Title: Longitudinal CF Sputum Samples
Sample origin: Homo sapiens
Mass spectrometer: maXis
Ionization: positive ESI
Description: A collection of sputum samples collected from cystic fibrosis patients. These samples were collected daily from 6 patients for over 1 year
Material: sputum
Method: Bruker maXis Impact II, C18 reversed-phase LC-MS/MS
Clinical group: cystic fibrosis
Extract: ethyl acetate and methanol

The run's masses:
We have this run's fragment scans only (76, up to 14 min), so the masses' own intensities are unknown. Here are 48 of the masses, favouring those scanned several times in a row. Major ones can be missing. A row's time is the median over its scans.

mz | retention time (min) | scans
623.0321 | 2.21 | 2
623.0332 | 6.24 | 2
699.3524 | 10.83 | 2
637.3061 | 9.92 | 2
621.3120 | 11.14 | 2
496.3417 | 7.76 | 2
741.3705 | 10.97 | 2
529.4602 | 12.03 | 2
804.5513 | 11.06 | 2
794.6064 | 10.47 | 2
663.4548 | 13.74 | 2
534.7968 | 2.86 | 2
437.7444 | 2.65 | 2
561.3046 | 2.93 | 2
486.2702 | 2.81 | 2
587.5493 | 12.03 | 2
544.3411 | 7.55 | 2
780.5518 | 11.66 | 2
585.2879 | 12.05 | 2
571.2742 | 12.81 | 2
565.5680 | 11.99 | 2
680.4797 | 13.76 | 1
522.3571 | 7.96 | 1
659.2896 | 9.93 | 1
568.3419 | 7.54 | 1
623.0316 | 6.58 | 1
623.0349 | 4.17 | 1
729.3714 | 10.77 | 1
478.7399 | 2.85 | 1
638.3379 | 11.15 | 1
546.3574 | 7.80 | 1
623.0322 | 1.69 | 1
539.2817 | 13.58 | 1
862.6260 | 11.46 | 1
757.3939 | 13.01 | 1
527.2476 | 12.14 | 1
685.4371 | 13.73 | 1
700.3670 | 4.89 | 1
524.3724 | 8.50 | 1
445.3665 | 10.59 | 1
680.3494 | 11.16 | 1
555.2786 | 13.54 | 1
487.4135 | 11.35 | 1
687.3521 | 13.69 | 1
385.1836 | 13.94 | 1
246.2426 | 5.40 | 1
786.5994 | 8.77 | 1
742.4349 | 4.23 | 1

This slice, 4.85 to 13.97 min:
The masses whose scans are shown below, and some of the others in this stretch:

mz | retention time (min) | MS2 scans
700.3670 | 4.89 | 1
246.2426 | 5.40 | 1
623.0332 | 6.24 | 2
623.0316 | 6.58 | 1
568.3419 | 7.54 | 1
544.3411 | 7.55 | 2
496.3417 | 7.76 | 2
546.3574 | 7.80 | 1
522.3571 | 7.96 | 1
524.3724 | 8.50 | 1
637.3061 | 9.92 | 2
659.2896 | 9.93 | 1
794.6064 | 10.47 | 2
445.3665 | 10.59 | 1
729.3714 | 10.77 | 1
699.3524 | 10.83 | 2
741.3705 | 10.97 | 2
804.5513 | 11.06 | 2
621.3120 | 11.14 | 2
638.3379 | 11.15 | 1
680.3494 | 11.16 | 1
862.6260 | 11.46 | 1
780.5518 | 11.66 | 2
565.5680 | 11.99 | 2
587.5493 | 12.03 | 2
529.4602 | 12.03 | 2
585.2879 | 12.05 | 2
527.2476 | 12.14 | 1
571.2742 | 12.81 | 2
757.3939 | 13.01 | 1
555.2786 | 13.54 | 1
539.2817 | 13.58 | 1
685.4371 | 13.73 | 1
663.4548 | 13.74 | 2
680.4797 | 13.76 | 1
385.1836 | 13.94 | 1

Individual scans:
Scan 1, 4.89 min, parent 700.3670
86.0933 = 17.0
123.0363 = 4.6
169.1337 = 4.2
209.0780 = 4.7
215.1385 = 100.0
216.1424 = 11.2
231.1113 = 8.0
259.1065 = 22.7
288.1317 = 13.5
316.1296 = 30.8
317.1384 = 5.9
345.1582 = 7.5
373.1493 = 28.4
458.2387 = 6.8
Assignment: Tentative composition C34H50N7O9+. Estimated probability 0.59.
Fragment ions: 169.1337 = C9H17N2O+; 215.1385 = C10H19N2O3+; 231.1113 = C13H15N2O2+; 259.1065 = C14H15N2O3+
Chance of each structure for C34H49N7O9 [M+H]+: 0.11 CCC(C)C(NC(=O)CNC(=O)CNC(=O)C(Cc1ccccc1)NC(=O)C1CCC(=O)N1)C(=O)N1CCCC1C(=O)NC(C(=O)O)C(C)C (in silico); 0.03 CC(C)CC(NC(=O)CNC(=O)CNC(=O)C(Cc1ccccc1)NC(=O)C1CCC(=O)N1)C(=O)N1CCCC1C(=O)NC(C(=O)O)C(C)C (in silico); 0.86 none of these

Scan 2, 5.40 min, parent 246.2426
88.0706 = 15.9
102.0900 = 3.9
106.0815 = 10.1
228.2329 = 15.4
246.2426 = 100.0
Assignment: Ion formula C14H32NO2+; adduct and structure open. This scan alone may not settle the call.

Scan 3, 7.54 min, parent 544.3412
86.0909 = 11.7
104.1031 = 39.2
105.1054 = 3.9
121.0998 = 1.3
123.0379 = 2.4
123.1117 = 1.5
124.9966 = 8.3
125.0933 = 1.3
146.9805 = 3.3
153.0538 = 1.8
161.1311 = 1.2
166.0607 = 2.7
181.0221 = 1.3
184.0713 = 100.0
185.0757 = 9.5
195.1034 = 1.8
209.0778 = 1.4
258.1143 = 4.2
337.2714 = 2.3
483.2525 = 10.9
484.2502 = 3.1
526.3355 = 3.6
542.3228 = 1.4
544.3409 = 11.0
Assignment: Likely the lipid LPC 20:4 (C28H50NO7P, [M+H]+). This scan alone may not settle the call. Estimated probability 0.74.
Fragment ions: 184.0713 = C5H15NO4P+; 544.3409 = C28H51NO7P+ precursor

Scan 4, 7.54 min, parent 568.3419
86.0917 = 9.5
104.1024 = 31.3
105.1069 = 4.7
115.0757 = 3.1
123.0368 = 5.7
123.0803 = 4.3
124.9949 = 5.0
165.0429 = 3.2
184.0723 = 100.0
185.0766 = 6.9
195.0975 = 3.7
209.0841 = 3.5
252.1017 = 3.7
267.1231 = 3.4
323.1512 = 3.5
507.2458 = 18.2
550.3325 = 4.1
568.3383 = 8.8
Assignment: Likely the lipid LPC 22:6 (C30H50NO7P, [M+H]+). Estimated probability 0.83.
Fragment ions: 123.0803 = C8H11O+; 184.0723 = C5H15NO4P+; 550.3325 = C30H49NO6P+ (H2O lost); 568.3383 = C30H51NO7P+ precursor

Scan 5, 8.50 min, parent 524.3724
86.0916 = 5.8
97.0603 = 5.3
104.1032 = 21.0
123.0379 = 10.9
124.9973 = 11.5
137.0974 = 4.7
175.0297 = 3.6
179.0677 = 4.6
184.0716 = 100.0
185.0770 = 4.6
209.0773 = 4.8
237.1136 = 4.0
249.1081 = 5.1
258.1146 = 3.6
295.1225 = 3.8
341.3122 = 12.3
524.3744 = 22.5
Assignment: Ion formula C26H55NO7P+; adduct and structure open. Estimated probability 0.98. Likely class: Glycerophospholipids. This scan alone may not settle the call.
Fragment ions: 184.0716 = C5H15NO4P+; 524.3744 = C26H55NO7P+ precursor

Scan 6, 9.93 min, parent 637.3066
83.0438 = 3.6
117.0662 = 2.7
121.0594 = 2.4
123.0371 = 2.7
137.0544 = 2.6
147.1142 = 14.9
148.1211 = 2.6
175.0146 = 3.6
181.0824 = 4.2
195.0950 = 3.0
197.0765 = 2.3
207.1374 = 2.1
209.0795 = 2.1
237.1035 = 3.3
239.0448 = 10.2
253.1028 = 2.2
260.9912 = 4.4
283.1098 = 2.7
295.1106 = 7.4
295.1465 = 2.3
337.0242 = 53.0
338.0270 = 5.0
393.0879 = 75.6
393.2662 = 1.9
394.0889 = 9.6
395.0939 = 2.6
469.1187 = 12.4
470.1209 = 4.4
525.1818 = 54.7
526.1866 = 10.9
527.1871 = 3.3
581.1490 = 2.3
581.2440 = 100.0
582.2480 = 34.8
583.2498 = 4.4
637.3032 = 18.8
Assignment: Tentative composition C33H51O8P2+. Estimated probability 0.58.
Fragment ions: 260.9912 = C5H11O8P2+; 393.0879 = C15H23O8P2+; 469.1187 = C21H27O8P2+; 525.1818 = C25H35O8P2+; 581.2440 = C29H43O8P2+ (C4H8 lost); 637.3032 = C33H51O8P2+ precursor
Chance of each structure for C33H50O8P2 [M+H]+: 0.47 CC(C)(C)c1ccc(OP2(=O)OCC3(CO2)COP(=O)(Oc2ccc(C(C)(C)C)cc2C(C)(C)C)OC3)c(C(C)(C)C)c1; 0.53 none of these

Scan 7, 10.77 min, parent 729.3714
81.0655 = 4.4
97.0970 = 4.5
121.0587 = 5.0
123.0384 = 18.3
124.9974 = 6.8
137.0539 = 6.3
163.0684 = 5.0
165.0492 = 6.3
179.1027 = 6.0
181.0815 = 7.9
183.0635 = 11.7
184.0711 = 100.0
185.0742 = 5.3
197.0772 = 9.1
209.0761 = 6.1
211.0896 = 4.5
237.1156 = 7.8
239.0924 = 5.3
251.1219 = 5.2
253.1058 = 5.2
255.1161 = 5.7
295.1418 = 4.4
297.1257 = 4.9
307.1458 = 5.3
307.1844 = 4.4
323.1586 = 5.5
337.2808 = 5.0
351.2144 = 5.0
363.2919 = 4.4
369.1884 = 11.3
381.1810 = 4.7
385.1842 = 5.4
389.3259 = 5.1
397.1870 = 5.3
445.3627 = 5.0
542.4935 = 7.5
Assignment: Not annotated.

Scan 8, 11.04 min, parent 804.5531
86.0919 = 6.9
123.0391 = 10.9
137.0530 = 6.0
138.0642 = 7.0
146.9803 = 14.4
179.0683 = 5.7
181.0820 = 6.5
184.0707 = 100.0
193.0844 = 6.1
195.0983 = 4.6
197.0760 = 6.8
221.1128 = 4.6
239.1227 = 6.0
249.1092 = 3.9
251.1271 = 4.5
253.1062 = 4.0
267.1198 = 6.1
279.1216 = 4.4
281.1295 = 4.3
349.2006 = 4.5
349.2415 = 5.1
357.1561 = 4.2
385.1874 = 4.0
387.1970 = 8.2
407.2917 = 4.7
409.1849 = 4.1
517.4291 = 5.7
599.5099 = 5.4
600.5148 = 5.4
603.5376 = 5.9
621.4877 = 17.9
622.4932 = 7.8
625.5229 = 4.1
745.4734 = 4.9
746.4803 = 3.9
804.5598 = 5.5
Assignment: Ion formula C46H79NO8P+; adduct and structure open.

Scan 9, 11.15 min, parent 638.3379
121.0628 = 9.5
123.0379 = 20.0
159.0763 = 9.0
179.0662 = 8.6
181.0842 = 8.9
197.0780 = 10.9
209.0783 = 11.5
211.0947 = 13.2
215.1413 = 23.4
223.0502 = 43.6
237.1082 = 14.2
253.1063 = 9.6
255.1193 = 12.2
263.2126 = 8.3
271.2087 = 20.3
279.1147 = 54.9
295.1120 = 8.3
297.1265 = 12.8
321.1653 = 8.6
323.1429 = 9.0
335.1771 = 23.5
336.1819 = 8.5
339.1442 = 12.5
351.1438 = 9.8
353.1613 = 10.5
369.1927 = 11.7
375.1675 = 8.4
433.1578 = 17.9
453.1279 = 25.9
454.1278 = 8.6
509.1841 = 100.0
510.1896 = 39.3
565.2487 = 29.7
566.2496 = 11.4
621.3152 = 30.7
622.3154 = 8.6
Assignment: Tentative composition C33H54NO7P2+. Estimated probability 0.58.
Fragment ions: 211.0947 = C11H15O4+; 215.1413 = C15H19O+; 295.1120 = C22H15O+; 321.1653 = C25H21+; 509.1841 = C25H35O7P2+; 565.2487 = C29H43O7P2+ (C4H11N lost)
Chance of each structure for C33H50O7P2 [M+NH4]+: 0.11 CC(C)(C)c1ccc(OP2OCC3(CO2)COP(=O)(Oc2ccc(C(C)(C)C)cc2C(C)(C)C)OC3)c(C(C)(C)C)c1; 0.89 none of these

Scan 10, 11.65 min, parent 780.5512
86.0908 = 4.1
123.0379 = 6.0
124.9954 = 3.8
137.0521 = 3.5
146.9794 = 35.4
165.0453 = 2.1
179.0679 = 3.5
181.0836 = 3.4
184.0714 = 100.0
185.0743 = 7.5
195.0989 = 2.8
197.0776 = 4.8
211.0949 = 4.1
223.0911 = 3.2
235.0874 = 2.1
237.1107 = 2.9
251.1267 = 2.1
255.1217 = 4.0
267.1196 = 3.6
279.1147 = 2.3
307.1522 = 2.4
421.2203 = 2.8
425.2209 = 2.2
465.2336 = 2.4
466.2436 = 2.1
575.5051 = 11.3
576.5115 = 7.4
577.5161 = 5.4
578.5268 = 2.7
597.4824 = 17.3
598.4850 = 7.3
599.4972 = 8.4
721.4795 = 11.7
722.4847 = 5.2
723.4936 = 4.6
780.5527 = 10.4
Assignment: Tentative composition C42H80NNaO8P+. Estimated probability 0.62. Likely class: Glycerophospholipids.
Fragment ions: 575.5051 = C37H67O4+; 721.4795 = C39H71NaO8P+ (C3H9N lost); 723.4936 = C39H73NaO8P+ (C3H7N lost); 780.5527 = C42H80NNaO8P+ precursor

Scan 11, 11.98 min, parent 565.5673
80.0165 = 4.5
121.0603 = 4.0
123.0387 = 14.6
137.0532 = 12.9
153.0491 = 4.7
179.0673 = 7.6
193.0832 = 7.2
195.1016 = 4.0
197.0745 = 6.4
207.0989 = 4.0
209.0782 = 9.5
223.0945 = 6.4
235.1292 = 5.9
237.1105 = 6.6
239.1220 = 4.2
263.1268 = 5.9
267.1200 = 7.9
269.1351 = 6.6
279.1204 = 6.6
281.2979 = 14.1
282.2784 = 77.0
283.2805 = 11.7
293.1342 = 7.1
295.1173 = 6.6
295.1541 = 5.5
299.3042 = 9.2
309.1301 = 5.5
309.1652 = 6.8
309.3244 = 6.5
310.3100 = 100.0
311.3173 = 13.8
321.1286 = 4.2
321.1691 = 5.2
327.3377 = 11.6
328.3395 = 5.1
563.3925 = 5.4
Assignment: Tentative composition C36H73N2O2+. Estimated probability 0.56.
Fragment ions: 282.2784 = C18H36NO+; 299.3042 = C18H39N2O+; 309.3244 = C20H41N2+; 310.3100 = C20H40NO+; 327.3377 = C20H43N2O+
Chance of each structure for C36H72N2O2 [M+H]+: 0.20 N-[2-(hexadecanoylamino)ethyl]octadecanamide, CCCCCCCCCCCCCCCCCC(=O)NCCNC(=O)CCCCCCCCCCCCCCC; 0.06 N-[4-(hexadecanoylamino)butyl]hexadecanamide, CCCCCCCCCCCCCCCC(=O)NCCCCNC(=O)CCCCCCCCCCCCCCC; 0.74 none of these

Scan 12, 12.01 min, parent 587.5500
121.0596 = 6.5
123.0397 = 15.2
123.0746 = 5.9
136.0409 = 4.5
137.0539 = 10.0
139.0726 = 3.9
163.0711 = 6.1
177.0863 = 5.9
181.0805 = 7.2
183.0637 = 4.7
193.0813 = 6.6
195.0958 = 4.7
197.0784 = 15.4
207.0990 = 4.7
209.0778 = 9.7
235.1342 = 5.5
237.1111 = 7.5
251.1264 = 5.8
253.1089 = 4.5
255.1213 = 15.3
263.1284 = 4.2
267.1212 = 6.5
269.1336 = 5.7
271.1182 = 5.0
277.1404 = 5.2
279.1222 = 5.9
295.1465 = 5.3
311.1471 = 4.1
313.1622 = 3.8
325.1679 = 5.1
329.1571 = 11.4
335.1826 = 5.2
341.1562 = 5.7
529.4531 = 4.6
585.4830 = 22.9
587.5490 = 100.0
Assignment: Tentative composition C36H72N2NaO2+. Another ion of the same compound would help confirm this.

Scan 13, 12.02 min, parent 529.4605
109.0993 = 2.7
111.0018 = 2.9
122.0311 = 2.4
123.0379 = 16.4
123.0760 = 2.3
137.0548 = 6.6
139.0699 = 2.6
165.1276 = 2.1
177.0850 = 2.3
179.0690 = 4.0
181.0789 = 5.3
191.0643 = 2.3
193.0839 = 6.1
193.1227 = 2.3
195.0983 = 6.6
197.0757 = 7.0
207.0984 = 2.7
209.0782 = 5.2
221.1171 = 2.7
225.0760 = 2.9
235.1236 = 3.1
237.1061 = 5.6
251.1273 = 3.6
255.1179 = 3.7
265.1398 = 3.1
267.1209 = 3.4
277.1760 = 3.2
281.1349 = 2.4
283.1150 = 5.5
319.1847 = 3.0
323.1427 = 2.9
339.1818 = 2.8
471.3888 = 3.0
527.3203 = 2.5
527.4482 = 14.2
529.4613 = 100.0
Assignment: Tentative composition C33H62NaO3+. Another ion of the same compound would help confirm this.

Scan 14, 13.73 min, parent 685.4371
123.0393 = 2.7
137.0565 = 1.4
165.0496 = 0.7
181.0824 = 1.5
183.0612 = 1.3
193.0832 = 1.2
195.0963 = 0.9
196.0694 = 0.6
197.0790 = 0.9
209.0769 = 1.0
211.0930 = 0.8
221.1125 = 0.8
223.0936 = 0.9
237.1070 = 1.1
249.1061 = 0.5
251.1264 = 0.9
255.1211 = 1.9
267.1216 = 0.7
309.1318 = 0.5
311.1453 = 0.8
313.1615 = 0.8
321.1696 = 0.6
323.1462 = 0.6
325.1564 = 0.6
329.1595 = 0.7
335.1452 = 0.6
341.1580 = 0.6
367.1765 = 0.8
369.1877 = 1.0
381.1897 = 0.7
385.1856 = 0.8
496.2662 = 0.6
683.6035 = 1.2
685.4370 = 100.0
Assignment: Tentative composition C42H63NaO4P+. Another ion of the same compound would help confirm this.

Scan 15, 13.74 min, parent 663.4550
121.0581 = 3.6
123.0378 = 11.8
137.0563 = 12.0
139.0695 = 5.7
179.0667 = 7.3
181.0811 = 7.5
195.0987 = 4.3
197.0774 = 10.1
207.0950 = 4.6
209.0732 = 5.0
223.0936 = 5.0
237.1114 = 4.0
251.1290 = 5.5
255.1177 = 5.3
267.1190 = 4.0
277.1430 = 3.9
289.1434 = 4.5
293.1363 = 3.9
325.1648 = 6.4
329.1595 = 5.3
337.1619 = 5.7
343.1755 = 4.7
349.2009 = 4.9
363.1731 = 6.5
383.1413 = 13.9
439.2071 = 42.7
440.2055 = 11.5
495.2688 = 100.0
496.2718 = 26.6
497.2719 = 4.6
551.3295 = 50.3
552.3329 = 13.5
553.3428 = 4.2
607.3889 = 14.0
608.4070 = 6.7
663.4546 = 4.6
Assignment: [M+H]+ of C42H63O4P; probably Tris(2,4-di-tert-butylphenyl)phosphate, CC(C)(C)c1ccc(OP(=O)(Oc2ccc(C(C)(C)C)cc2C(C)(C)C)Oc2ccc(C(C)(C)C)cc2C(C)(C)C)c(C(C)(C)C)c1 or a near isomer. Estimated probability 0.71. Likely class: Organic phosphoric acids and derivatives.
Fragment ions: 255.1177 = C20H15+; 383.1413 = C22H24O4P+; 495.2688 = C30H40O4P+; 551.3295 = C34H48O4P+; 553.3428 = C34H50O4P+; 607.3889 = C38H56O4P+ (C4H8 lost); 663.4546 = C42H64O4P+ precursor
Chance of each structure for C42H63O4P [M+H]+: 0.50 Tris(2,4-di-tert-butylphenyl)phosphate, CC(C)(C)c1ccc(OP(=O)(Oc2ccc(C(C)(C)C)cc2C(C)(C)C)Oc2ccc(C(C)(C)C)cc2C(C)(C)C)c(C(C)(C)C)c1; 0.50 none of these

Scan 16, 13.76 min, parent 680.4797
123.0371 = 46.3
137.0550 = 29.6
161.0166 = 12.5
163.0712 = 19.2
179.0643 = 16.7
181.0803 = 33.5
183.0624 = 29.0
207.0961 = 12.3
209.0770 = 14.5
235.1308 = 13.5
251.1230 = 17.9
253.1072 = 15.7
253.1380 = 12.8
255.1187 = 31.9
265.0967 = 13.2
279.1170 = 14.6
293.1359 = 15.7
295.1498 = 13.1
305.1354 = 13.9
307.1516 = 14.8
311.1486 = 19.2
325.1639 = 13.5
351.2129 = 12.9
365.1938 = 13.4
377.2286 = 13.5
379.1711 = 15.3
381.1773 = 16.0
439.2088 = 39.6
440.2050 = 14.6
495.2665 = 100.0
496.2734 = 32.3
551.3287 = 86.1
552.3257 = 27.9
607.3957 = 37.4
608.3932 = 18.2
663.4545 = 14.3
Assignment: Elutes with scan 15, and together they fit one molecule, C42H63O4P, as [M+H]+ there and [M+NH4]+ here. That would make the ion C42H67NO4P+.

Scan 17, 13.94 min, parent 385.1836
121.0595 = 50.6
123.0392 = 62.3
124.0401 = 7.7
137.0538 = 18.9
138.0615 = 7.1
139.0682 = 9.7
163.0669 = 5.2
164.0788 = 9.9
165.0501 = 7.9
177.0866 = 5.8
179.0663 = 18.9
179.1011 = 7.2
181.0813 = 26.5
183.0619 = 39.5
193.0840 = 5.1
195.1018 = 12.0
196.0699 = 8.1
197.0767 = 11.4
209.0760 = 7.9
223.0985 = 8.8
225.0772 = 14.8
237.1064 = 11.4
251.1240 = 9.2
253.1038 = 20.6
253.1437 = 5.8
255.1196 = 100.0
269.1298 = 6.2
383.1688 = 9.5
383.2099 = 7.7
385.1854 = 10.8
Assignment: Probably not a sample metabolite as such: calcium adduct ion, CaC17H33N2O3S+. Estimated probability 0.59.

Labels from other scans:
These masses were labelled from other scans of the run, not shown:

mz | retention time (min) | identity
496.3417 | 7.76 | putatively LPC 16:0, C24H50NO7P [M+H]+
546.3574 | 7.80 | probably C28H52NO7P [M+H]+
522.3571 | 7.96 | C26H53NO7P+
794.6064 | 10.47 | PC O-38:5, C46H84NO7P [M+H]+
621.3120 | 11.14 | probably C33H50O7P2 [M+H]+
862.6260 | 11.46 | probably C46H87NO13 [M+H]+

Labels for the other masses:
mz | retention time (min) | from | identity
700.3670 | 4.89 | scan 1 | tentatively C34H50N7O9+
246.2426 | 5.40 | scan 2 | probably C14H32NO2+
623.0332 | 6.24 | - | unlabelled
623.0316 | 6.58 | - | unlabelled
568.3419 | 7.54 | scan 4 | likely LPC 22:6, C30H50NO7P [M+H]+
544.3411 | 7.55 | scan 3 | likely LPC 20:4, C28H50NO7P [M+H]+
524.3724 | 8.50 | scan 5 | probably C26H55NO7P+
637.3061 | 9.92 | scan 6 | tentatively C33H51O8P2+
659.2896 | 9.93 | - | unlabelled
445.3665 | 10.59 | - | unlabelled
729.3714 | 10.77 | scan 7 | unlabelled
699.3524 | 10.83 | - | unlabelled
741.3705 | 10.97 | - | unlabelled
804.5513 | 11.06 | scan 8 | probably C46H79NO8P+
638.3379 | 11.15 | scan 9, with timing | probably [M+NH4]+ of the molecule that gives 621.3120 (C33H50O7P2)
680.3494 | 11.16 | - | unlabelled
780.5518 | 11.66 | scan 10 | tentatively C42H80NNaO8P+
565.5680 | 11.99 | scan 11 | tentatively C36H73N2O2+
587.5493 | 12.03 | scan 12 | tentatively C36H72N2NaO2+
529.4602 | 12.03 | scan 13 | tentatively C33H62NaO3+
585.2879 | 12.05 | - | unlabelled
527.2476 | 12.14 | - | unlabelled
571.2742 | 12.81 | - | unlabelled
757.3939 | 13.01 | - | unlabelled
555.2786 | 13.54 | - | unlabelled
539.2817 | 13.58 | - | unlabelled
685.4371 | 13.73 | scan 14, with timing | probably [M+Na]+ of the molecule that gives 663.4548 (likely Tris(2,4-di-tert-butylphenyl)phosphate or an isomer), usually a lab contaminant
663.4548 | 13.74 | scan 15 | likely Tris(2,4-di-tert-butylphenyl)phosphate or an isomer, C42H63O4P [M+H]+, usually a lab contaminant
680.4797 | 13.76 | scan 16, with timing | probably [M+NH4]+ of the molecule that gives 663.4548 (likely Tris(2,4-di-tert-butylphenyl)phosphate or an isomer), usually a lab contaminant
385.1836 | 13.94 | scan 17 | probably a calcium adduct ion

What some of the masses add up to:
- At 11.14 min, 2 masses probably come from one molecule, C33H50O7P2: 621.3120 [M+H]+ and 638.3379 [M+NH4]+.
- At 13.74 min, 3 masses probably come from one molecule, likely Tris(2,4-di-tert-butylphenyl)phosphate or an isomer (C42H63O4P), usually a lab contaminant: 663.4548 [M+H]+, 685.4371 [M+Na]+ and 680.4797 [M+NH4]+.